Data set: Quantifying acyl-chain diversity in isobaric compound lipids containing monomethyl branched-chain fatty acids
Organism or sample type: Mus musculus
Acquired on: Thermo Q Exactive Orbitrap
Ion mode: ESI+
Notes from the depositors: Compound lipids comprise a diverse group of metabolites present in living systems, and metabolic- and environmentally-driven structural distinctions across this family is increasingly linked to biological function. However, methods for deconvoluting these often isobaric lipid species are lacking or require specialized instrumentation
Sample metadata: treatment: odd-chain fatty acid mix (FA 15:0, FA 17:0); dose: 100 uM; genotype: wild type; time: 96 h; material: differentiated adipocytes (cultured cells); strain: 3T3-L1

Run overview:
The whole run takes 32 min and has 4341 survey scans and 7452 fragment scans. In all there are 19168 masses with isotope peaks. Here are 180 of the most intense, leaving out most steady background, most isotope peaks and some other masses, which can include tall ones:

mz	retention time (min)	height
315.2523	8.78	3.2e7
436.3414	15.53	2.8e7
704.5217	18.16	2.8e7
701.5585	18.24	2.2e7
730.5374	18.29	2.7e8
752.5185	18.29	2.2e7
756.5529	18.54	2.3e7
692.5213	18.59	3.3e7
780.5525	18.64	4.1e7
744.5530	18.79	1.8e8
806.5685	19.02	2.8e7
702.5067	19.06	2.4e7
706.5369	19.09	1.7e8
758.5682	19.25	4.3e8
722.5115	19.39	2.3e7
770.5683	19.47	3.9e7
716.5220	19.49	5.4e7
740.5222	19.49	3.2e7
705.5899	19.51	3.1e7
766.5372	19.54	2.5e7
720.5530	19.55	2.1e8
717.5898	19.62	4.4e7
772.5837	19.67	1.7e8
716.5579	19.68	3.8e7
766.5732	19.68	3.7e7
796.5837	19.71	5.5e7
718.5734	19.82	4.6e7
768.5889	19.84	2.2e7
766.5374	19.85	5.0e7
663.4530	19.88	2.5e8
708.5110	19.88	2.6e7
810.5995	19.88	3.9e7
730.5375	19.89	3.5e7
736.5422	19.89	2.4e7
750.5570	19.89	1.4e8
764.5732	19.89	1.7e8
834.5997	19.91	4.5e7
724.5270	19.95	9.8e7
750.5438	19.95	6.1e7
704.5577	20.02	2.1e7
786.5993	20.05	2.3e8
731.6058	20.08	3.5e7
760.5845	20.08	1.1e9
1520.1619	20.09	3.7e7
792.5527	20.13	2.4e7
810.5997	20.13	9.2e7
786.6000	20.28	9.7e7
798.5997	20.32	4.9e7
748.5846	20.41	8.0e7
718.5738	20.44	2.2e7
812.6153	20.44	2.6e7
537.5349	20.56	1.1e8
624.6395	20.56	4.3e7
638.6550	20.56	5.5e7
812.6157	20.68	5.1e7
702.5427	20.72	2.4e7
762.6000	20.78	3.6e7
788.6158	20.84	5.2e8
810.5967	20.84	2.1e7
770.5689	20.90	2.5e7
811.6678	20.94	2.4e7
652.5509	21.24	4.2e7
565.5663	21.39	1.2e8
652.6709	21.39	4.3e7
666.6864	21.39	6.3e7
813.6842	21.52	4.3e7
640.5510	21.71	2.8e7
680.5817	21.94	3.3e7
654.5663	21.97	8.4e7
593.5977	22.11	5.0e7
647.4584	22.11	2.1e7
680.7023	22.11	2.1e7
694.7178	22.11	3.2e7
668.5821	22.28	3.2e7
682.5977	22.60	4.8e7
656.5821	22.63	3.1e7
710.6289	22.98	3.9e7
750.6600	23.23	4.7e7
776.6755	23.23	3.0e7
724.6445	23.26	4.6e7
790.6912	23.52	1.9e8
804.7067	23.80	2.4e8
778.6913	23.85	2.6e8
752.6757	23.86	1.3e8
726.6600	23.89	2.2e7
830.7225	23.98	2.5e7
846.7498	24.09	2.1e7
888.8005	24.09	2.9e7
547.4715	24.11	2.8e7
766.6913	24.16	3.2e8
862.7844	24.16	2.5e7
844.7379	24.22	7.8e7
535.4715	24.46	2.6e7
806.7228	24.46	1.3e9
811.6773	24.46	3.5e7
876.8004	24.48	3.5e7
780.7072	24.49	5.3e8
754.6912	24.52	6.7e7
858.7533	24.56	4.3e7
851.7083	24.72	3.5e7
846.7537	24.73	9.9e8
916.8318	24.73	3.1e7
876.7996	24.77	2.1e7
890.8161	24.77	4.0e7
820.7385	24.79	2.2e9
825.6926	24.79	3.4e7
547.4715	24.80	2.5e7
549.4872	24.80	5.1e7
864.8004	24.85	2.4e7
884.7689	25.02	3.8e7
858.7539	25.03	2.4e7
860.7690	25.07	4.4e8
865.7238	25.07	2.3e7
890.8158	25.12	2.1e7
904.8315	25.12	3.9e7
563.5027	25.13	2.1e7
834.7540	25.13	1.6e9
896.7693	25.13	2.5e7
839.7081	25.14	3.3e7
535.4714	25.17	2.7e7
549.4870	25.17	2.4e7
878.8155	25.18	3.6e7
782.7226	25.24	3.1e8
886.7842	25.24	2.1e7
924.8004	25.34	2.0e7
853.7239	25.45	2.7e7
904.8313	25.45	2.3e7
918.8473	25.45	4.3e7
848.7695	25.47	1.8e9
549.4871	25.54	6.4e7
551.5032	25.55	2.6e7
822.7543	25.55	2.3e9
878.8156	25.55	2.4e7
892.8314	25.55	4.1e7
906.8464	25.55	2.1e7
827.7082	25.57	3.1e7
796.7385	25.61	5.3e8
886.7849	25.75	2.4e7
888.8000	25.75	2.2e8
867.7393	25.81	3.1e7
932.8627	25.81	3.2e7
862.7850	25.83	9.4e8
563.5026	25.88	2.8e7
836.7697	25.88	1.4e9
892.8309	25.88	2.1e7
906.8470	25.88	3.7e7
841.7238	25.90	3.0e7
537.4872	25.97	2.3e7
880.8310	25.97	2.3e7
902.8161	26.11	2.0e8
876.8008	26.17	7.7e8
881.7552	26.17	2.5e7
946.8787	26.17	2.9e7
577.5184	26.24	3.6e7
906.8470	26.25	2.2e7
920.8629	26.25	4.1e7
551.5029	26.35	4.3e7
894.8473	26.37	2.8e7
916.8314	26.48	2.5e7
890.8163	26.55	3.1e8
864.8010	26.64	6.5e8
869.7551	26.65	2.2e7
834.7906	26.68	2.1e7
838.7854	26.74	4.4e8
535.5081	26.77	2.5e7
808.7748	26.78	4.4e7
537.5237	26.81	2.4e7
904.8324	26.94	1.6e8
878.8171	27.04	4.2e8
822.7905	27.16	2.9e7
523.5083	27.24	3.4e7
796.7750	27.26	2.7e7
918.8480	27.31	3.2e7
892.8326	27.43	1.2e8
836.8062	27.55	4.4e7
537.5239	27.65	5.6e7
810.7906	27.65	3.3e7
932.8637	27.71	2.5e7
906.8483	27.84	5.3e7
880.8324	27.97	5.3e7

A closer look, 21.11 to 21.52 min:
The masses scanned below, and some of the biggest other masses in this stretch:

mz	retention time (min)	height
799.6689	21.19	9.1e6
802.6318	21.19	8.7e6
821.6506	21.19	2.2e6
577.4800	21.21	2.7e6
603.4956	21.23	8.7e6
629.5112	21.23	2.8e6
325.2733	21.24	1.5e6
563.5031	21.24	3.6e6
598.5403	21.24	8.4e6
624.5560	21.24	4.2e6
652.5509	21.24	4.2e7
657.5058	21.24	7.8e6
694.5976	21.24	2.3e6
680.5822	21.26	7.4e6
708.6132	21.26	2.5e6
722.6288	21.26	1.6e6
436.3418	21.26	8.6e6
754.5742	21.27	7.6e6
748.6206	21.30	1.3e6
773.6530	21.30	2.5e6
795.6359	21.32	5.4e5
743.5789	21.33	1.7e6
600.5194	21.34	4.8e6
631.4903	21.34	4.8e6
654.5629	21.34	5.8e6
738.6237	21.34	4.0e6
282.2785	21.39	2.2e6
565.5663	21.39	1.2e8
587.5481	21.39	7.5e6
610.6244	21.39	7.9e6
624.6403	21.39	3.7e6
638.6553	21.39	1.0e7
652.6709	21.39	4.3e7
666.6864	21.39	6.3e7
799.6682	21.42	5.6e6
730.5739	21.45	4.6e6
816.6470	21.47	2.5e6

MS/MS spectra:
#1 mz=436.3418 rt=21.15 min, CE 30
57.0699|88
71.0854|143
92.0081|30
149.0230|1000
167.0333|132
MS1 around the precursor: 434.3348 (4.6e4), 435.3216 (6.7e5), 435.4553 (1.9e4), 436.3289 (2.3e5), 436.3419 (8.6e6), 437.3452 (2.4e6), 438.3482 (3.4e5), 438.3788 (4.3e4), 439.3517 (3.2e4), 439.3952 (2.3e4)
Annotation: Ion C26H46NO4+, likely [M+NH4]+ of C26H42O4; structure open. Likely class: Benzene and substituted derivatives.
Chance of each structure for C26H42O4 [M+NH4]+:
  Dinonyl phthalate, CCCCCCCCCOC(=O)c1ccccc1C(=O)OCCCCCCCCC, p=11%
  Octyl decyl phthalate, CCCCCCCCCCOC(=O)c1ccccc1C(=O)OCCCCCCCC, p=5%
  1-O-heptyl 2-O-undecyl benzene-1,2-dicarboxylate, CCCCCCCCCCCOC(=O)c1ccccc1C(=O)OCCCCCCC, p=4%
  bis(2-ethylheptyl) benzene-1,2-dicarboxylate, CCCCCC(CC)COC(=O)c1ccccc1C(=O)OCC(CC)CCCCC, p=3%
  none of these, p=77%

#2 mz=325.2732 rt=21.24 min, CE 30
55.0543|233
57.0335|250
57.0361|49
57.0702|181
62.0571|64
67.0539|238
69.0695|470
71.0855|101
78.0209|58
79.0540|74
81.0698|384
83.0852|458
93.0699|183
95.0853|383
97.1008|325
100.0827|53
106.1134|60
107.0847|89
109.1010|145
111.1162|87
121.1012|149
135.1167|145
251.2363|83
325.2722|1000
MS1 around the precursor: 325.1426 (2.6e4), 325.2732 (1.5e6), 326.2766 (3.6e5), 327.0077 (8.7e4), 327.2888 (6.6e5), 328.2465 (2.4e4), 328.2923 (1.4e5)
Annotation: Peaks explained: 83.0852 C6H11+, 81.0698 C6H9+, 69.0695 C5H9+. Ion formula C20H37O3+; adduct and structure open. Likely class: Glycerolipids.

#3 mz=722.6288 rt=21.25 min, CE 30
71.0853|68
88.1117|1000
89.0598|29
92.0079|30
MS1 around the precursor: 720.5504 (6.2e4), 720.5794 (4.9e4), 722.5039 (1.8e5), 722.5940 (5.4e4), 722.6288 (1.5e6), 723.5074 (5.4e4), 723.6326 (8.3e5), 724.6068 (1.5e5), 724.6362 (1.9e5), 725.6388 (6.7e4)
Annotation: Formula only (level 4): ion C44H84NO6+; adduct uncertain.

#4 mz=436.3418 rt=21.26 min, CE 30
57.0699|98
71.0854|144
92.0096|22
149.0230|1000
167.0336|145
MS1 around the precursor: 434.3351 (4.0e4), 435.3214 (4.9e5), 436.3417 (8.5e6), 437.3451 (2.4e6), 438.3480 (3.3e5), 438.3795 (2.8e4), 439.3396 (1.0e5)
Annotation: Ion C26H46NO4+, likely [M+NH4]+ of C26H42O4; structure open. Likely class: Benzene and substituted derivatives.
Chance of each structure for C26H42O4 [M+NH4]+:
  Dinonyl phthalate, CCCCCCCCCOC(=O)c1ccccc1C(=O)OCCCCCCCCC, p=11%
  Octyl decyl phthalate, CCCCCCCCCCOC(=O)c1ccccc1C(=O)OCCCCCCCC, p=5%
  1-O-heptyl 2-O-undecyl benzene-1,2-dicarboxylate, CCCCCCCCCCCOC(=O)c1ccccc1C(=O)OCCCCCCC, p=4%
  bis(2-ethylheptyl) benzene-1,2-dicarboxylate, CCCCCC(CC)COC(=O)c1ccccc1C(=O)OCC(CC)CCCCC, p=3%
  none of these, p=77%

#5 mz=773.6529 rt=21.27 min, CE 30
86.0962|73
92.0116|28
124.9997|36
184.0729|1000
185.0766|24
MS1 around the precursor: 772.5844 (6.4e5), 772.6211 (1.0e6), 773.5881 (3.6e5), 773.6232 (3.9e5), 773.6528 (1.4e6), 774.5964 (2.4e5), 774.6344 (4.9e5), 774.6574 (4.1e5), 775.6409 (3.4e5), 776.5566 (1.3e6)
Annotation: sphingomyelin; SM 39:1;O2; C44H89N2O6P; [M+H]+.

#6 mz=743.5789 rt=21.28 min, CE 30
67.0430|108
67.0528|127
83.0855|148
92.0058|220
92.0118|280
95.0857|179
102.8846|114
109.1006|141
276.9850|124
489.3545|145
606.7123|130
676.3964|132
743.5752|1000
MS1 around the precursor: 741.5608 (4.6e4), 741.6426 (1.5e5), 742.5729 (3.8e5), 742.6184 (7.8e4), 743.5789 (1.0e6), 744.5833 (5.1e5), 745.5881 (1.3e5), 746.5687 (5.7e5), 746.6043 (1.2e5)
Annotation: Ion formula C44H80NaO7+; adduct and structure open. A better scan would help confirm this.

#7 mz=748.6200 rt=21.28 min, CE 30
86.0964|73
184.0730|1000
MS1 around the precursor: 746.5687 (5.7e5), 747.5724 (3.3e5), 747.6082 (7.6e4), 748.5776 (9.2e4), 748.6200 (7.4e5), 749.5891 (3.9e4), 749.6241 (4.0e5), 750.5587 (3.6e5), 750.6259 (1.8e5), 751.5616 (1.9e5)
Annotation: Peaks explained: 184.0730 C5H15NO4P+, 86.0964 C5H12N+. [M+H]+ of PC O-34:0, C42H86NO7P (rule-based lipid annotation).

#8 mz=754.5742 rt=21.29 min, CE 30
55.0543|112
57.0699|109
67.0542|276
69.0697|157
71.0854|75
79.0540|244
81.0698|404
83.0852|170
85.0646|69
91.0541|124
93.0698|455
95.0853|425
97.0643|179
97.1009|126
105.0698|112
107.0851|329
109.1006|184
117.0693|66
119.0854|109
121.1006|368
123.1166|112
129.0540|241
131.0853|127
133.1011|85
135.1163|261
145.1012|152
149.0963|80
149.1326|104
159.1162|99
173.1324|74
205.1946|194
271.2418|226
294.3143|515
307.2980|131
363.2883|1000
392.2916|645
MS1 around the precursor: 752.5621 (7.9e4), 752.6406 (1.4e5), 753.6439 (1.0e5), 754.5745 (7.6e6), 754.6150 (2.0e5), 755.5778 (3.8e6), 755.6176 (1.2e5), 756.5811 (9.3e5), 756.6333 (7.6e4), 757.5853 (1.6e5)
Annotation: Ion formula C43H81NO7P+; adduct and structure open. Likely class: Glycerophospholipids.

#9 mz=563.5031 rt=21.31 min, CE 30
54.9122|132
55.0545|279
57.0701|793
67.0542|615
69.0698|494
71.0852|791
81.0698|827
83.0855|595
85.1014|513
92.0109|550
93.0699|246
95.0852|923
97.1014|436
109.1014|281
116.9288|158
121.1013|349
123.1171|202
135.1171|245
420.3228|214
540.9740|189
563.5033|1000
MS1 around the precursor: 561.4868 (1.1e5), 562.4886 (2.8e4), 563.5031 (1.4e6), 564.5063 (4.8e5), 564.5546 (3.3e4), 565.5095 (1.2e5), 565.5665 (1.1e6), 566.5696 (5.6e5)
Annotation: Assigned ions: 95.0852 C7H11+, 81.0698 C6H9+, 57.0701 C4H9+. Ion formula C36H67O4+; adduct and structure open. Likely class: Glycerolipids.

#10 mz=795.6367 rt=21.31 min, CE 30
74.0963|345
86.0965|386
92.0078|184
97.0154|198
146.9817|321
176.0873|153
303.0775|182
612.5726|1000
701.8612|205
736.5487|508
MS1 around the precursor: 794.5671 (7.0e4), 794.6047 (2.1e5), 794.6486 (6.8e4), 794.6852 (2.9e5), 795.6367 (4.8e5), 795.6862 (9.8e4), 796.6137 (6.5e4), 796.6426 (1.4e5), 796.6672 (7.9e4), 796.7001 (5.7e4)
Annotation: Elutes with scan 5, and the two masses fit one molecule, C44H89N2O6P, as [M+H]+ there and [M+Na]+ here. Likely the lipid SM 39:1;O2 (C44H89N2O6P, [M+Na]+). Another ion of the same compound would help confirm this.

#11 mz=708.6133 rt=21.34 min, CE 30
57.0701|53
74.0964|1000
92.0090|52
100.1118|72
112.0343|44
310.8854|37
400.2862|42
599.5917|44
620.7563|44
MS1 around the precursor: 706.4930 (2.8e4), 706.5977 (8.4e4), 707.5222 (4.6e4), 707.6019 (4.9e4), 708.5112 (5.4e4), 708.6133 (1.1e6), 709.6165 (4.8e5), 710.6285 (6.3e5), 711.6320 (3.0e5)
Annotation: Best ion formula, uncertain: C43H82NO6+. A better scan would help confirm this.

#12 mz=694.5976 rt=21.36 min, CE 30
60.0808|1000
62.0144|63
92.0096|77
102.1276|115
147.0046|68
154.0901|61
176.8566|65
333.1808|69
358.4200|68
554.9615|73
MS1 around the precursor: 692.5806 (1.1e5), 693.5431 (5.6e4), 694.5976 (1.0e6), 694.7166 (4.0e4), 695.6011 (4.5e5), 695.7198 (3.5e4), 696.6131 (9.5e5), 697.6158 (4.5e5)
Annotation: Best ion formula, uncertain: C42H80NO6+. A better scan would help confirm this.

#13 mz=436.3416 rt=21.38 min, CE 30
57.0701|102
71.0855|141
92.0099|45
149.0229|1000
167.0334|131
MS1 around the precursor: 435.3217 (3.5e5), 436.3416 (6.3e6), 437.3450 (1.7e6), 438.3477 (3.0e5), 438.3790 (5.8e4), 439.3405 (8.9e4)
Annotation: Ion C26H46NO4+, likely [M+NH4]+ of C26H42O4; structure open. Likely class: Benzene and substituted derivatives.
Chance of each structure for C26H42O4 [M+NH4]+:
  Dinonyl phthalate, CCCCCCCCCOC(=O)c1ccccc1C(=O)OCCCCCCCCC, p=11%
  Octyl decyl phthalate, CCCCCCCCCCOC(=O)c1ccccc1C(=O)OCCCCCCCC, p=5%
  1-O-heptyl 2-O-undecyl benzene-1,2-dicarboxylate, CCCCCCCCCCCOC(=O)c1ccccc1C(=O)OCCCCCCC, p=4%
  bis(2-ethylheptyl) benzene-1,2-dicarboxylate, CCCCCC(CC)COC(=O)c1ccccc1C(=O)OCC(CC)CCCCC, p=3%
  none of these, p=77%

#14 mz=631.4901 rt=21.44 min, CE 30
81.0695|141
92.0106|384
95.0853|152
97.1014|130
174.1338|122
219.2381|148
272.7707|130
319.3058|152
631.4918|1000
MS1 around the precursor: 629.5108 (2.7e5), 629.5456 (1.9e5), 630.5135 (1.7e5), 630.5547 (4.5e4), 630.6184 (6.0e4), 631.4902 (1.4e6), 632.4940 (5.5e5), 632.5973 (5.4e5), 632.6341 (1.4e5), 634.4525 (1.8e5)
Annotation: Best ion formula, uncertain: C37H68NaO6+.

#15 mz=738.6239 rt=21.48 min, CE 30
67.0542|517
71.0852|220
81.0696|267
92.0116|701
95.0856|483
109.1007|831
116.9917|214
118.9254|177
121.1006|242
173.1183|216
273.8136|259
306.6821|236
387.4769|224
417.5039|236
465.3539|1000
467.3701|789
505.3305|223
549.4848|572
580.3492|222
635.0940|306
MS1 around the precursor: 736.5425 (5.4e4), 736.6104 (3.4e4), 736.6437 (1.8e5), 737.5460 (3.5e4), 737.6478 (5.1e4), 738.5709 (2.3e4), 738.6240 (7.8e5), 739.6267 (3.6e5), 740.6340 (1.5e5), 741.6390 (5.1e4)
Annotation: Best ion formula, uncertain: C44H84NO7+. A better scan would help confirm this.

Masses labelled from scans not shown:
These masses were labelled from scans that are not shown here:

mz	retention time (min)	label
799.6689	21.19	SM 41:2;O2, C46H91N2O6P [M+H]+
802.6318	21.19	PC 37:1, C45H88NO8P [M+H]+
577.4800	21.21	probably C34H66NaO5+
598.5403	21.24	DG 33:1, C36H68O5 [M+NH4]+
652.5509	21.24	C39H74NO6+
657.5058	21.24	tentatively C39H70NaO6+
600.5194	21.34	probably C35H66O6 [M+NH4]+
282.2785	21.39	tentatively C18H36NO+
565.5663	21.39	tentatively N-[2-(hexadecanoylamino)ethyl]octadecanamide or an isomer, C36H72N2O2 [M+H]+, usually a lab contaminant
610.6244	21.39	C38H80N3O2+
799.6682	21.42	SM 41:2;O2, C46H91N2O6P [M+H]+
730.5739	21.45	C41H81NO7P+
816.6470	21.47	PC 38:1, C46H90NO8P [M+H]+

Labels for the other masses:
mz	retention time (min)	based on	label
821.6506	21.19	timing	probably [M+Na]+ of the molecule that gives 799.6689 (SM 41:2;O2)
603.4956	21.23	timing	probably [M+Na]+ of the molecule that gives 598.5403 (DG 33:1)
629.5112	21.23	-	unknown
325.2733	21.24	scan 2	C20H37O3+
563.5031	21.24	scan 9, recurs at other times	C36H67O4+ (perhaps background, or a peak's tail)
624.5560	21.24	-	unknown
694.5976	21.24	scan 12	tentatively C42H80NO6+
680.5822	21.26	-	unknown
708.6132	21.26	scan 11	tentatively C43H82NO6+
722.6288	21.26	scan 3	C44H84NO6+
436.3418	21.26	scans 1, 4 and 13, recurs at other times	probably C26H42O4 [M+NH4]+ (perhaps background, or a peak's tail)
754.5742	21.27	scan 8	C43H81NO7P+
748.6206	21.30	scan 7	PC O-34:0, C42H86NO7P [M+H]+
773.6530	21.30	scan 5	SM 39:1;O2, C44H89N2O6P [M+H]+
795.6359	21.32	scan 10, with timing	probably [M+Na]+ of the molecule that gives 773.6530 (SM 39:1;O2)
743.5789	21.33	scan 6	probably C44H80NaO7+
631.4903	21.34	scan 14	tentatively C37H68NaO6+
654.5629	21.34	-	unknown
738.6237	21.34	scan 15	tentatively C44H84NO7+
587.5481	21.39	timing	probably [M+Na]+ of the molecule that gives 565.5663 (tentatively N-[2-(hexadecanoylamino)ethyl]octadecanamide or an isomer), usually a lab contaminant
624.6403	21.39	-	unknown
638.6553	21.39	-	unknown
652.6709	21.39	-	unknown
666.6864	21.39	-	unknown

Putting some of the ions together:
- At 21.19 min, 2 masses probably come from one molecule, SM 41:2;O2 (C46H91N2O6P): 799.6689 [M+H]+ and 821.6506 [M+Na]+.
- At 21.24 min, 2 masses probably come from one molecule, DG 33:1 (C36H68O5): 598.5403 [M+NH4]+ and 603.4956 [M+Na]+.
- At 21.30 min, 2 masses probably come from one molecule, SM 39:1;O2 (C44H89N2O6P): 773.6530 [M+H]+ and 795.6359 [M+Na]+.
- At 21.39 min, 2 masses probably come from one molecule, tentatively N-[2-(hexadecanoylamino)ethyl]octadecanamide or an isomer (C36H72N2O2), usually a lab contaminant: 565.5663 [M+H]+ and 587.5481 [M+Na]+.